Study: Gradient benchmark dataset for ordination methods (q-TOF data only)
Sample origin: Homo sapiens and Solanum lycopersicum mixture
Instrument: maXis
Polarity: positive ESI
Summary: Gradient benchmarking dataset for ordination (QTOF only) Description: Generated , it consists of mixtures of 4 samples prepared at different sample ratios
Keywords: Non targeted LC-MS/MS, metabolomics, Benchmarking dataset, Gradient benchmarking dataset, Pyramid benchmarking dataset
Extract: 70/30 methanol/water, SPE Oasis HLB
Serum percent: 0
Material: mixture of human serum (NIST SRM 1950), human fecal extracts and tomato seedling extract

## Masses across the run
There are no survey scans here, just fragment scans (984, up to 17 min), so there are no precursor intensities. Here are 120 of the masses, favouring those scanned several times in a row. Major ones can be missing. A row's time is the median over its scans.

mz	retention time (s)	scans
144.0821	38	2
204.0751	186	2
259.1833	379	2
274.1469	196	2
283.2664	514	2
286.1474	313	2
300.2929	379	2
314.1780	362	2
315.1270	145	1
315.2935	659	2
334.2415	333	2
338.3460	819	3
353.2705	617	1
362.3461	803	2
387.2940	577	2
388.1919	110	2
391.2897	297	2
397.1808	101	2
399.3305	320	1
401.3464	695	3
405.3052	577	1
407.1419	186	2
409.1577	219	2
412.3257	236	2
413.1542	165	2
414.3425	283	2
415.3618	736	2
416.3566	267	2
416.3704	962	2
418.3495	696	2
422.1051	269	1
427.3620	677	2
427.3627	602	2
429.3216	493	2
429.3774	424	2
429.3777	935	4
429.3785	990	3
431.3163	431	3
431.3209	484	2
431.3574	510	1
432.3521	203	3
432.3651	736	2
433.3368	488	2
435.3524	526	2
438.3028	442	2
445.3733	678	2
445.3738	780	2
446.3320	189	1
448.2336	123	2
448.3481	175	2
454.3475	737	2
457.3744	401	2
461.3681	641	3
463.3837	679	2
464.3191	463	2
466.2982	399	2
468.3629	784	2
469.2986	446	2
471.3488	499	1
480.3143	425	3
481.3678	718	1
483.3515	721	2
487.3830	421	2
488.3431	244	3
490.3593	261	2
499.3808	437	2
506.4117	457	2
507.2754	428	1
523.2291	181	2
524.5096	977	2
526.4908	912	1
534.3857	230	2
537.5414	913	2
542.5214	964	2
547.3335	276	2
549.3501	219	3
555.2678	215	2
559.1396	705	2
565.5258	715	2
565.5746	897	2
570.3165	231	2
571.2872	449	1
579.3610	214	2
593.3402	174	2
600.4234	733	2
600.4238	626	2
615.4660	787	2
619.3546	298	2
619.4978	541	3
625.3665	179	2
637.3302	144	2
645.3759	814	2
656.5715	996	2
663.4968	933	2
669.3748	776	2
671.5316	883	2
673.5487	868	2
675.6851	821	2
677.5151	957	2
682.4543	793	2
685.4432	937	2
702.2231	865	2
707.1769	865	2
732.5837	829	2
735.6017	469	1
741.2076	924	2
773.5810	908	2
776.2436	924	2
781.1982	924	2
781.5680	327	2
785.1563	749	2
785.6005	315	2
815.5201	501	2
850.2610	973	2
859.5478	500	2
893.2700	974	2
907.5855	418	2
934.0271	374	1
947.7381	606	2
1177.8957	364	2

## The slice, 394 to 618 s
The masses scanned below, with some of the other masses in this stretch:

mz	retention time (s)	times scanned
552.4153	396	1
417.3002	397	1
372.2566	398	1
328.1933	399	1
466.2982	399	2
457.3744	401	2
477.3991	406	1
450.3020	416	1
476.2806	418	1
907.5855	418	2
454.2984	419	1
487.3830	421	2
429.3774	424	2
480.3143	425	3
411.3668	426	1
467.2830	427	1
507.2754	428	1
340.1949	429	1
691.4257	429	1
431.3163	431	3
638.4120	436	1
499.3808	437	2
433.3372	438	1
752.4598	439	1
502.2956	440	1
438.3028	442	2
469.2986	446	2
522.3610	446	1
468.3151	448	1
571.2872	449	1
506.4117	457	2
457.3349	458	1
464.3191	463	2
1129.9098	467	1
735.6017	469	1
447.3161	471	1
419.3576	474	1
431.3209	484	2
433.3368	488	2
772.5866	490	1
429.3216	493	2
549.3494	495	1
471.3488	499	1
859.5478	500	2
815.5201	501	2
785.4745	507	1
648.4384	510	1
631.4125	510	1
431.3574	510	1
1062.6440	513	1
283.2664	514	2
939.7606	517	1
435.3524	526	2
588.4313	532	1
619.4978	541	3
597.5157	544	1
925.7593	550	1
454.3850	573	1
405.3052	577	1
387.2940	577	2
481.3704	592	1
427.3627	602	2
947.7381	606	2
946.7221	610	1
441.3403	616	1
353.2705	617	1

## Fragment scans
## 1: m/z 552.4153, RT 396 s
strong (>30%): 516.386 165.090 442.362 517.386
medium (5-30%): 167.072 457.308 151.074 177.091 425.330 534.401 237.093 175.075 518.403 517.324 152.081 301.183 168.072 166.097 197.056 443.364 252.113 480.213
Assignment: Ion formula probably C34H54N3O3+.
Peaks: 152.081 C7H10N3O+ | 165.090 C10H13O2+ | 166.097 C8H12N3O+ | 167.072 C9H11O3+ | 175.075 C11H11O2+ | 177.091 C11H13O2+ | 237.093 C16H13O2+ | 252.113 C15H14N3O+ | 534.401 C34H52N3O2+

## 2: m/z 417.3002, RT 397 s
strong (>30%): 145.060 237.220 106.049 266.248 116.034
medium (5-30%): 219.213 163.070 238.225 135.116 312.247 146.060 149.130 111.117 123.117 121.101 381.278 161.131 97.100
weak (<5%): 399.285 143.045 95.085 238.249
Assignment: Ion C21H41N2O6+, likely [M+H]+ of C21H40N2O6; structure open.
Candidates for C21H40N2O6 [M+H]+, with the chance of each: CCCCCCCCCCCCCC(O)CC(=O)NCC(=O)NC(CO)C(=O)O (in silico): 0.15 | CC(C)CCCCCCCCCCC(O)CC(=O)NCC(=O)NC(CO)C(=O)O (in silico): 0.06 | none of these: 0.79
Peaks: 95.085 C7H11+ | 97.100 C7H13+ | 106.049 C3H8NO3+ | 111.117 C8H15+ | 116.034 C4H6NO3+ | 121.101 C9H13+ | 123.117 C9H15+ | 135.116 C10H15+ | 143.045 C5H7N2O3+ | 145.060 C5H9N2O3+ | 146.060 C9H8NO+ | 149.130 C6H17N2O2+ | 161.131 C12H17+ | 163.070 C5H11N2O4+ | 219.213 C16H27+ | 237.220 C16H29O+ | 266.248 C17H32NO+ | 381.278 C21H37N2O4+ | 399.285 C21H39N2O5+

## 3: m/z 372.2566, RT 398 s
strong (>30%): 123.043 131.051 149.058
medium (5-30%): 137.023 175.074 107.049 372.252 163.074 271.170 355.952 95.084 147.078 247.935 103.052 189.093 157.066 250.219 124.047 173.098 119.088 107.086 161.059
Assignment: Ion formula probably C23H34NO3+.
Candidates for C23H33NO3 [M+H]+, with the chance of each: CC(C)CNC(=O)C=CCCCCCCCC=Cc1ccc2c(c1)OCO2: 0.20 | none of these: 0.80
Peaks: 95.084 C7H11+ | 107.049 C7H7O+ | 107.086 C8H11+ | 123.043 C7H7O2+ | 131.051 C9H7O+ | 137.023 C7H5O3+ | 149.058 C9H9O2+ | 157.066 C11H9O+ | 161.059 C10H9O2+ | 163.074 C10H11O2+ | 175.074 C11H11O2+ | 250.219 C16H28NO+ | 271.170 C18H23O2+ | 372.252 C23H34NO3+ (precursor)

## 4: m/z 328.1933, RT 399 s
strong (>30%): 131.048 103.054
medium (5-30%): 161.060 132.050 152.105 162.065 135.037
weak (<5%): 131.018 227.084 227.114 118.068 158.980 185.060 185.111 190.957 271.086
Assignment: Ion formula C20H26NO3+; adduct and structure open. Likely class: Benzodioxoles. A better scan would help confirm this.
Peaks: 103.054 C8H7+ | 131.048 C9H7O+ | 161.060 C10H9O2+

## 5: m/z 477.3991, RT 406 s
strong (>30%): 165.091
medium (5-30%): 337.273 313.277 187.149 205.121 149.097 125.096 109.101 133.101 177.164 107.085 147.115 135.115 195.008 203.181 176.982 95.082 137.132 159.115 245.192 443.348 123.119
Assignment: Ion formula probably C30H53O4+. A better scan would help confirm this.
Candidates for C30H52O4 [M+H]+, with the chance of each: Protopanaxatriol, CC(C)=CCCC(C)(O)C1CCC2(C)C1C(O)CC1C3(C)CCC(O)C(C)(C)C3C(O)CC12C: 0.15 | C=C(C)C(O)CCC(C)(O)C1CCC2(C)C1C(O)CC1C3(C)CCC(O)C(C)(C)C3CCC12C: 0.05 | none of these: 0.80
Peaks: 107.085 C8H11+ | 109.101 C8H13+ | 123.119 C9H15+ | 125.096 C8H13O+ | 133.101 C10H13+ | 137.132 C10H17+ | 147.115 C11H15+ | 149.097 C10H13O+ | 165.091 C10H13O2+ | 177.164 C13H21+ | 187.149 C14H19+ | 203.181 C15H23+ | 205.121 C13H17O2+ | 245.192 C17H25O+ | 337.273 C21H37O3+ | 443.348 C29H47O3+

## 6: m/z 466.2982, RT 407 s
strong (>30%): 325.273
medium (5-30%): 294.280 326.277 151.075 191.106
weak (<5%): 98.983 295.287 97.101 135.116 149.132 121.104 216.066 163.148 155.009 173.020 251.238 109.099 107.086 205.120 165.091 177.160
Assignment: A weak lead: LPE 17:1, C22H44NO7P, [M+H]+.
Peaks: 98.983 H4O4P+ | 151.075 C9H11O2+ | 191.106 C12H15O2+ | 294.280 C19H36NO+ | 325.273 C20H37O3+

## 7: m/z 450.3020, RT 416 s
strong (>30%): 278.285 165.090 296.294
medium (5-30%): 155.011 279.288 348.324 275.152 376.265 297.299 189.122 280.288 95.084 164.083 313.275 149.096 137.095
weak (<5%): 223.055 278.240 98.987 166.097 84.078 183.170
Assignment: Ion formula probably C22H45NO6P+. A better scan would help confirm this.
Peaks: 95.084 C7H11+ | 137.095 C9H13O+ | 149.096 C10H13O+ | 165.090 C10H13O2+ | 278.285 C19H36N+ | 296.294 C19H38NO+ | 313.275 C19H37O3+

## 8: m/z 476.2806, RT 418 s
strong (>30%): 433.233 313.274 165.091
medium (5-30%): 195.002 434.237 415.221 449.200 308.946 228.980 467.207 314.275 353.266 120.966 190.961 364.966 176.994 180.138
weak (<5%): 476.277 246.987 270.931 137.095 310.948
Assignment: A weak lead: LPE 16:0, C21H44NO7P, [M+Na]+.
Peaks: 165.091 C10H13O2+ | 180.138 C11H18NO+ | 195.002 C3H9NaO6P+ | 313.274 C19H37O3+ | 353.266 C19H38NaO4+ | 415.221 C19H37NaO6P+ | 433.233 C19H39NaO7P+ | 476.277 C21H44NNaO7P+ (precursor)

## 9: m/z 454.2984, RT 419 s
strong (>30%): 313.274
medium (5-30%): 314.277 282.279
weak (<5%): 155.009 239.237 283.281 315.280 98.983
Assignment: Appears at about the same time as scan 8, and the two masses fit one molecule, C21H44NO7P, as [M+Na]+ there and [M+H]+ here. Likely the lipid LPE 16:0 (C21H44NO7P, [M+H]+).
Peaks: 282.279 C18H36NO+ | 313.274 C19H37O3+

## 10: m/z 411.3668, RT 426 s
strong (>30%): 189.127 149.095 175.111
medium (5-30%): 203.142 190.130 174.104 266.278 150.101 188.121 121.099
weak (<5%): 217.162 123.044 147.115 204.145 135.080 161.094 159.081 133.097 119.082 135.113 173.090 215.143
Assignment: Tentatively CC(C)=CCCC(C)CCCC(C)=CCCC1(C)CCc2cc(C)c(C)c(C)c2O1 or a related isomer (C29H46O, [M+H]+). Likely class: Prenol lipids.
Candidates, with the chance of each: CC(C)=CCCC(C)CCCC(C)=CCCC1(C)CCc2cc(C)c(C)c(C)c2O1 as [M+H]+: 0.09 | CC(C)=CCCC(C)CCCC(C)CCCC1(C)CCc2c(C)c(O)c(C)c(C)c2O1 as [M+H-H2O]+: 0.06 | CC(C)=CCCC(C)CCCC(C)=CCCC1(C)CCc2c(C)cc(C)c(C)c2O1 as [M+H]+ (in silico): 0.03 | none of these: 0.82
Peaks: 149.095 C10H13O+ | 175.111 C12H15O+ | 189.127 C13H17O+ | 203.142 C14H19O+

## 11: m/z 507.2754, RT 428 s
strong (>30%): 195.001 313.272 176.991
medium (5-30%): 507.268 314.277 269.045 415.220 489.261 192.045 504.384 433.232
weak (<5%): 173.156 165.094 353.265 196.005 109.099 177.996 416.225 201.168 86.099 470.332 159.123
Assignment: Likely the lipid LPG 16:0 (C22H45O9P, [M+Na]+).
Peaks: 176.991 C3H7NaO5P+ | 313.272 C19H37O3+ | 489.261 C22H43NaO8P+ | 507.268 C22H45NaO9P+ (precursor)

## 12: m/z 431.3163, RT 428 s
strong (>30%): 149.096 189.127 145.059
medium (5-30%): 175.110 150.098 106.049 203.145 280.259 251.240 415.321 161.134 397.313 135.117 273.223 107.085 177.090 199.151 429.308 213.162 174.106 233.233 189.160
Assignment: Ion C22H43N2O6+, likely [M+H]+ of C22H42N2O6; structure open. A better scan would help confirm this.
Candidates for C22H42N2O6 [M+H]+, with the chance of each: N-3-hydroxy-13-methyl-hexadecanoyl glycyl-serine, CC(C)CCCCCCCCCCCC(O)CC(=O)NCC(=O)NC(CO)C(=O)O: 0.21 | CCCCCCCCCCCCCCC(O)CC(=O)NCC(=O)NC(CO)C(=O)O (in silico): 0.04 | none of these: 0.75
Peaks: 106.049 C3H8NO3+ | 107.085 C8H11+ | 135.117 C10H15+ | 145.059 C5H9N2O3+ | 149.096 C10H13O+ | 161.134 C12H17+ | 177.090 C11H13O2+ | 189.127 C13H17O+ | 189.160 C9H21N2O2+ | 203.145 C14H19O+ | 273.223 C19H29O+

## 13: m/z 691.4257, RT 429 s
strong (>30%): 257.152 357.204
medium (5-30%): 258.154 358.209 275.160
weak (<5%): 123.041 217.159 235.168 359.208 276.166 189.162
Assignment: Ion formula probably C40H60NaO8+. Likely class: Prenol lipids.
Peaks: 275.160 C15H24NaO3+

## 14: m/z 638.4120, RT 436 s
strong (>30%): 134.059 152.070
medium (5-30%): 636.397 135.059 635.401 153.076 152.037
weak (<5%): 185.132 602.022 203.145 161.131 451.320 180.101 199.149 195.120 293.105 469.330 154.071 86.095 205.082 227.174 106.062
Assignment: Tentatively CNc1ccccc1C(=O)OC1CC2(C)C(O)CC3(C)C(C(=O)CC4C5(C)CCC(O)C(C)(CO)C5CCC43C)C2CC1(C)C=O or a related isomer (C38H55NO7, [M+H]+). Likely class: Prenol lipids.
Candidates for C38H55NO7 [M+H]+, with the chance of each: CNc1ccccc1C(=O)OC1CC2(C)C(O)CC3(C)C(C(=O)CC4C5(C)CCC(O)C(C)(CO)C5CCC43C)C2CC1(C)C=O: 0.25 | CNc1ccccc1C(=O)OC1CC2(C)C(O)CC3(C)C4(C)CCC5C(C)(CO)C(O)CCC5(C)C4CC4OC43C2CC1(C)C=O: 0.18 | none of these: 0.57
Peaks: 134.059 C8H8NO+ | 152.070 C8H10NO2+ | 185.132 C14H17+

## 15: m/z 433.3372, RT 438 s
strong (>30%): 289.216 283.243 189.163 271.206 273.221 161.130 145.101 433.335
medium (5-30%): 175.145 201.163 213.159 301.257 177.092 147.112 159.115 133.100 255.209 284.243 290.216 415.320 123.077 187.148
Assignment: Ion C27H45O4+, likely [M+H]+ of C27H44O4; structure open.
Candidates for C27H44O4 [M+H]+, with the chance of each: Gitogenin, CC1CCC2(OC1)OC1CC3C4CCC5CC(O)C(O)CC5(C)C4CCC3(C)C1C2C: 0.22 | 5beta-spirostan-1beta,3alpha-diol, CC1CCC2(OC1)OC1CC3C4CCC5CC(O)CC(O)C5(C)C4CCC3(C)C1C2C: 0.05 | Rockogenin, CC1CCC2(OC1)OC1CC3C4CCC5CC(O)CCC5(C)C4CC(O)C3(C)C1C2C: 0.05 | CC1CCC2(OC1)OC1CC3C4CCC5C(O)C(O)CCC5(C)C4CCC3(C)C1C2C: 0.04 | none of these: 0.64
Peaks: 133.100 C10H13+ | 145.101 C11H13+ | 159.115 C12H15+ | 177.092 C11H13O2+ | 187.148 C14H19+ | 189.163 C14H21+ | 201.163 C15H21+ | 255.209 C19H27+ | 271.206 C19H27O+ | 273.221 C19H29O+ | 283.243 C21H31+ | 289.216 C19H29O2+ | 415.320 C27H43O3+ | 433.335 C27H45O4+ (precursor)

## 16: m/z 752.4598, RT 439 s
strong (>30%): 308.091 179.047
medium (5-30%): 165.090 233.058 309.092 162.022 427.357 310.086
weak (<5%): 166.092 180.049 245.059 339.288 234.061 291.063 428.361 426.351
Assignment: Ion C39H66N3O9S+, likely [M+H]+ of C39H65N3O9S; structure open.
Peaks: 162.022 C5H8NO3S+

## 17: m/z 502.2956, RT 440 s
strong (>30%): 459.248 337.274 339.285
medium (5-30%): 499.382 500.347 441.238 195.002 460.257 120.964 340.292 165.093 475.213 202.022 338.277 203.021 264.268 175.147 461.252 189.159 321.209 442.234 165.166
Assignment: A weak lead: LPE 18:1, C23H46NO7P, [M+Na]+. A better scan would help confirm this.
Peaks: 165.166 C12H21+ | 195.002 C3H9NaO6P+ | 202.022 C5H10NNaO4P+ | 441.238 C21H39NaO6P+ | 442.234 C20H38NNaO6P+ | 459.248 C21H41NaO7P+

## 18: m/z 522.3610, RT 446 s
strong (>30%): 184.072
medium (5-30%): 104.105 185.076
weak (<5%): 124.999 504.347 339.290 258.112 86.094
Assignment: Ion formula probably C26H53NO7P+. A better scan would help confirm this.
Peaks: 104.105 C5H14NO+ | 124.999 C2H6O4P+ | 184.072 C5H15NO4P+

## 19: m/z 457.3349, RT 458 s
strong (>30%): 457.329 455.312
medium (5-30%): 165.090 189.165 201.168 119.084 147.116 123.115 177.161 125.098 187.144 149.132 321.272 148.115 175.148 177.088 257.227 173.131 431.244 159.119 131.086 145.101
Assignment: Ion formula probably C29H45O4+. A better scan would help confirm this.

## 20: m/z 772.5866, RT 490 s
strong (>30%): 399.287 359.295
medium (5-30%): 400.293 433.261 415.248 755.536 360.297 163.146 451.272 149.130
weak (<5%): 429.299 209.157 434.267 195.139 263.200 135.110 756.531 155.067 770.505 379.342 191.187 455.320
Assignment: A weak lead: PA 40:3, C43H79O8P, [M+NH4]+.
Peaks: 195.139 C12H19O2+ | 263.200 C17H27O2+ | 359.295 C24H39O2+ | 429.299 C20H46O7P+

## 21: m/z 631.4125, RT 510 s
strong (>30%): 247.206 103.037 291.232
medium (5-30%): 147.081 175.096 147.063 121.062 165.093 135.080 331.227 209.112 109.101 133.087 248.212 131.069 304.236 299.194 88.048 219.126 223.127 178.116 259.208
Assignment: Ion formula probably C33H59O11+. A better scan would help confirm this.
Peaks: 103.037 C4H7O3+ | 109.101 C8H13+ | 131.069 C6H11O3+ | 133.087 C6H13O3+ | 135.080 C9H11O+ | 147.081 C10H11O+ | 175.096 C8H15O4+ | 247.206 C17H27O+ | 259.208 C18H27O+ | 291.232 C19H31O2+ | 331.227 C21H31O3+

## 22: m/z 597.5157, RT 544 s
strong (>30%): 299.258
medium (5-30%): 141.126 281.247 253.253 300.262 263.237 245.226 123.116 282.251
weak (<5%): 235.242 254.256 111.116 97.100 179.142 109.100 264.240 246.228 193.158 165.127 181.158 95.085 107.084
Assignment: Ion formula probably C36H69O6+. A better scan would help confirm this.
Peaks: 123.116 C9H15+ | 141.126 C9H17O+ | 235.242 C17H31+ | 245.226 C18H29+ | 253.253 C17H33O+ | 263.237 C18H31O+ | 281.247 C18H33O2+ | 299.258 C18H35O3+

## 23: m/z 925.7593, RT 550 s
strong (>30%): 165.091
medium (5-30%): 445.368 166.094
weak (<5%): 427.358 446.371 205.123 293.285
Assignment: Ion formula probably C58H101O8+. Likely class: Prenol lipids.
Candidates for C29H50O4 [2M+H]+, with the chance of each: Cc1c(C)c2c(c(C)c1O)CCC(C)(CCCC(C)CCCC(C)(O)CCCC(C)(C)O)O2: 0.24 | CC1=C(C)C(=O)C(CCC(C)(O)CCCC(C)CCCC(C)CCCC(C)CO)=C(C)C1=O: 0.10 | CC1=C(C)C(=O)C(CCC(C)(O)CCCC(C)CCCC(C)CCCC(C)(C)O)=C(C)C1=O: 0.05 | Cc1c(C)c2c(c(C)c1O)CCC(C)(CCCC(C)CC(O)CC(C)CCCC(C)(C)O)O2: 0.04 | none of these: 0.57
Peaks: 165.091 C10H13O2+ | 427.358 C29H47O2+ | 445.368 C29H49O3+

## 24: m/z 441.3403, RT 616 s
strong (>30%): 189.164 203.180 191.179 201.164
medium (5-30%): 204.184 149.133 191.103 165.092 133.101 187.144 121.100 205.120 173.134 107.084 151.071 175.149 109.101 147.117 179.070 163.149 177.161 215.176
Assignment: Ion formula probably C29H45O3+. A better scan would help confirm this.
Peaks: 107.084 C8H11+ | 109.101 C8H13+ | 121.100 C9H13+ | 133.101 C10H13+ | 147.117 C11H15+ | 149.133 C11H17+ | 163.149 C12H19+ | 165.092 C10H13O2+ | 173.134 C13H17+ | 175.149 C13H19+ | 179.070 C10H11O3+ | 189.164 C14H21+ | 191.179 C14H23+ | 201.164 C15H21+ | 203.180 C15H23+ | 205.120 C13H17O2+

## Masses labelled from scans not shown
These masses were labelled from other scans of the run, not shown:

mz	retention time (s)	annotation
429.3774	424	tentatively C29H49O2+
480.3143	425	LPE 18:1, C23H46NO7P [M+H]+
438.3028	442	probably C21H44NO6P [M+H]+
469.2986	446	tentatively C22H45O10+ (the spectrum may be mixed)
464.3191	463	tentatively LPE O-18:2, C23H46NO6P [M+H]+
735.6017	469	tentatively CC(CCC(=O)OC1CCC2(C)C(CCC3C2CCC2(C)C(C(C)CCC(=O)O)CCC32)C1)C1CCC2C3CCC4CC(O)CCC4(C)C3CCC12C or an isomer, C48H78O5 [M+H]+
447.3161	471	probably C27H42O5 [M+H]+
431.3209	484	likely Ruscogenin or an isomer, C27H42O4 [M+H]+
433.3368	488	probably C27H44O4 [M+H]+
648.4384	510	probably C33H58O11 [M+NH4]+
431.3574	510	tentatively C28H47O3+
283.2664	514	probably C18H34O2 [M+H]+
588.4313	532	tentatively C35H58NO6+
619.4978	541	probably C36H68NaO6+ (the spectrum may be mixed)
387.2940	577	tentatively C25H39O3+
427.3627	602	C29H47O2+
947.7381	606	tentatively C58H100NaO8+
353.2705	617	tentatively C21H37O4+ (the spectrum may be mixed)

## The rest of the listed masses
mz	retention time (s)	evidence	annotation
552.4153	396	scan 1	tentatively C34H54N3O3+
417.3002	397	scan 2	probably C21H40N2O6 [M+H]+
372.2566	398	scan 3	tentatively C23H34NO3+
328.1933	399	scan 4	probably C20H26NO3+
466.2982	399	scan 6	tentatively LPE 17:1, C22H44NO7P [M+H]+, often an added standard
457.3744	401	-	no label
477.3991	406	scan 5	tentatively C30H53O4+
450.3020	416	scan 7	tentatively C22H45NO6P+
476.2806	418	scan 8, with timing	probably [M+Na]+ of the molecule that gives 454.2984 (likely LPE 16:0)
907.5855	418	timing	probably [2M+H]+ of the molecule that gives 454.2984 (likely LPE 16:0)
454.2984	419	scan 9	likely LPE 16:0, C21H44NO7P [M+H]+
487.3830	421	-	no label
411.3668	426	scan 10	tentatively CC(C)=CCCC(C)CCCC(C)=CCCC1(C)CCc2cc(C)c(C)c(C)c2O1 or an isomer, C29H46O [M+H]+
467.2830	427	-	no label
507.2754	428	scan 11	likely LPG 16:0, C22H45O9P [M+Na]+
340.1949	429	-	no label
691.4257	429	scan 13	tentatively C40H60NaO8+
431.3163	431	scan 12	probably C22H42N2O6 [M+H]+
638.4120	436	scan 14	tentatively CNc1ccccc1C(=O)OC1CC2(C)C(O)CC3(C)C(C(=O)CC4C5(C)CCC(O)C(C)(CO)C5CCC43C)C2CC1(C)C=O or an isomer, C38H55NO7 [M+H]+
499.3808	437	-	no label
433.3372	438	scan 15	probably C27H44O4 [M+H]+
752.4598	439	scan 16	probably C39H65N3O9S [M+H]+
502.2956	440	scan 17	tentatively LPE 18:1, C23H46NO7P [M+Na]+
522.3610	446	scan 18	tentatively C26H53NO7P+
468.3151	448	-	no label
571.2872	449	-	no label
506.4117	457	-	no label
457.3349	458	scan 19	tentatively C29H45O4+
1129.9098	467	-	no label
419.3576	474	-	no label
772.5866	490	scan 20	tentatively PA 40:3, C43H79O8P [M+NH4]+
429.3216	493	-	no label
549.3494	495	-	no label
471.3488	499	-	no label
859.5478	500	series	likely a PEG-type polymer or detergent, one of a series 44.026 Da apart in neutral mass
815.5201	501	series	likely a PEG-type polymer or detergent, one of a series 44.026 Da apart in neutral mass
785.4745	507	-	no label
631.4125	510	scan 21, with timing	probably [M+H]+ of the molecule that gives 648.4384 (C33H58O11)
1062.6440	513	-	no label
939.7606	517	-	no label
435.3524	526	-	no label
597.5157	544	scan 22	tentatively C36H69O6+
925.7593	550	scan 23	tentatively C58H101O8+
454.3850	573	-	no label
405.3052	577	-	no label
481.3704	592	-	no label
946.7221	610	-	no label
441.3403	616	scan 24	tentatively C29H45O3+

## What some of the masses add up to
- At 419 s, 3 masses probably come from one molecule, likely LPE 16:0 (C21H44NO7P): 454.2984 [M+H]+, 476.2806 [M+Na]+ and 907.5855 [2M+H]+.
- At 510 s, 2 masses probably come from one molecule, C33H58O11: 648.4384 [M+NH4]+ and 631.4125 [M+H]+.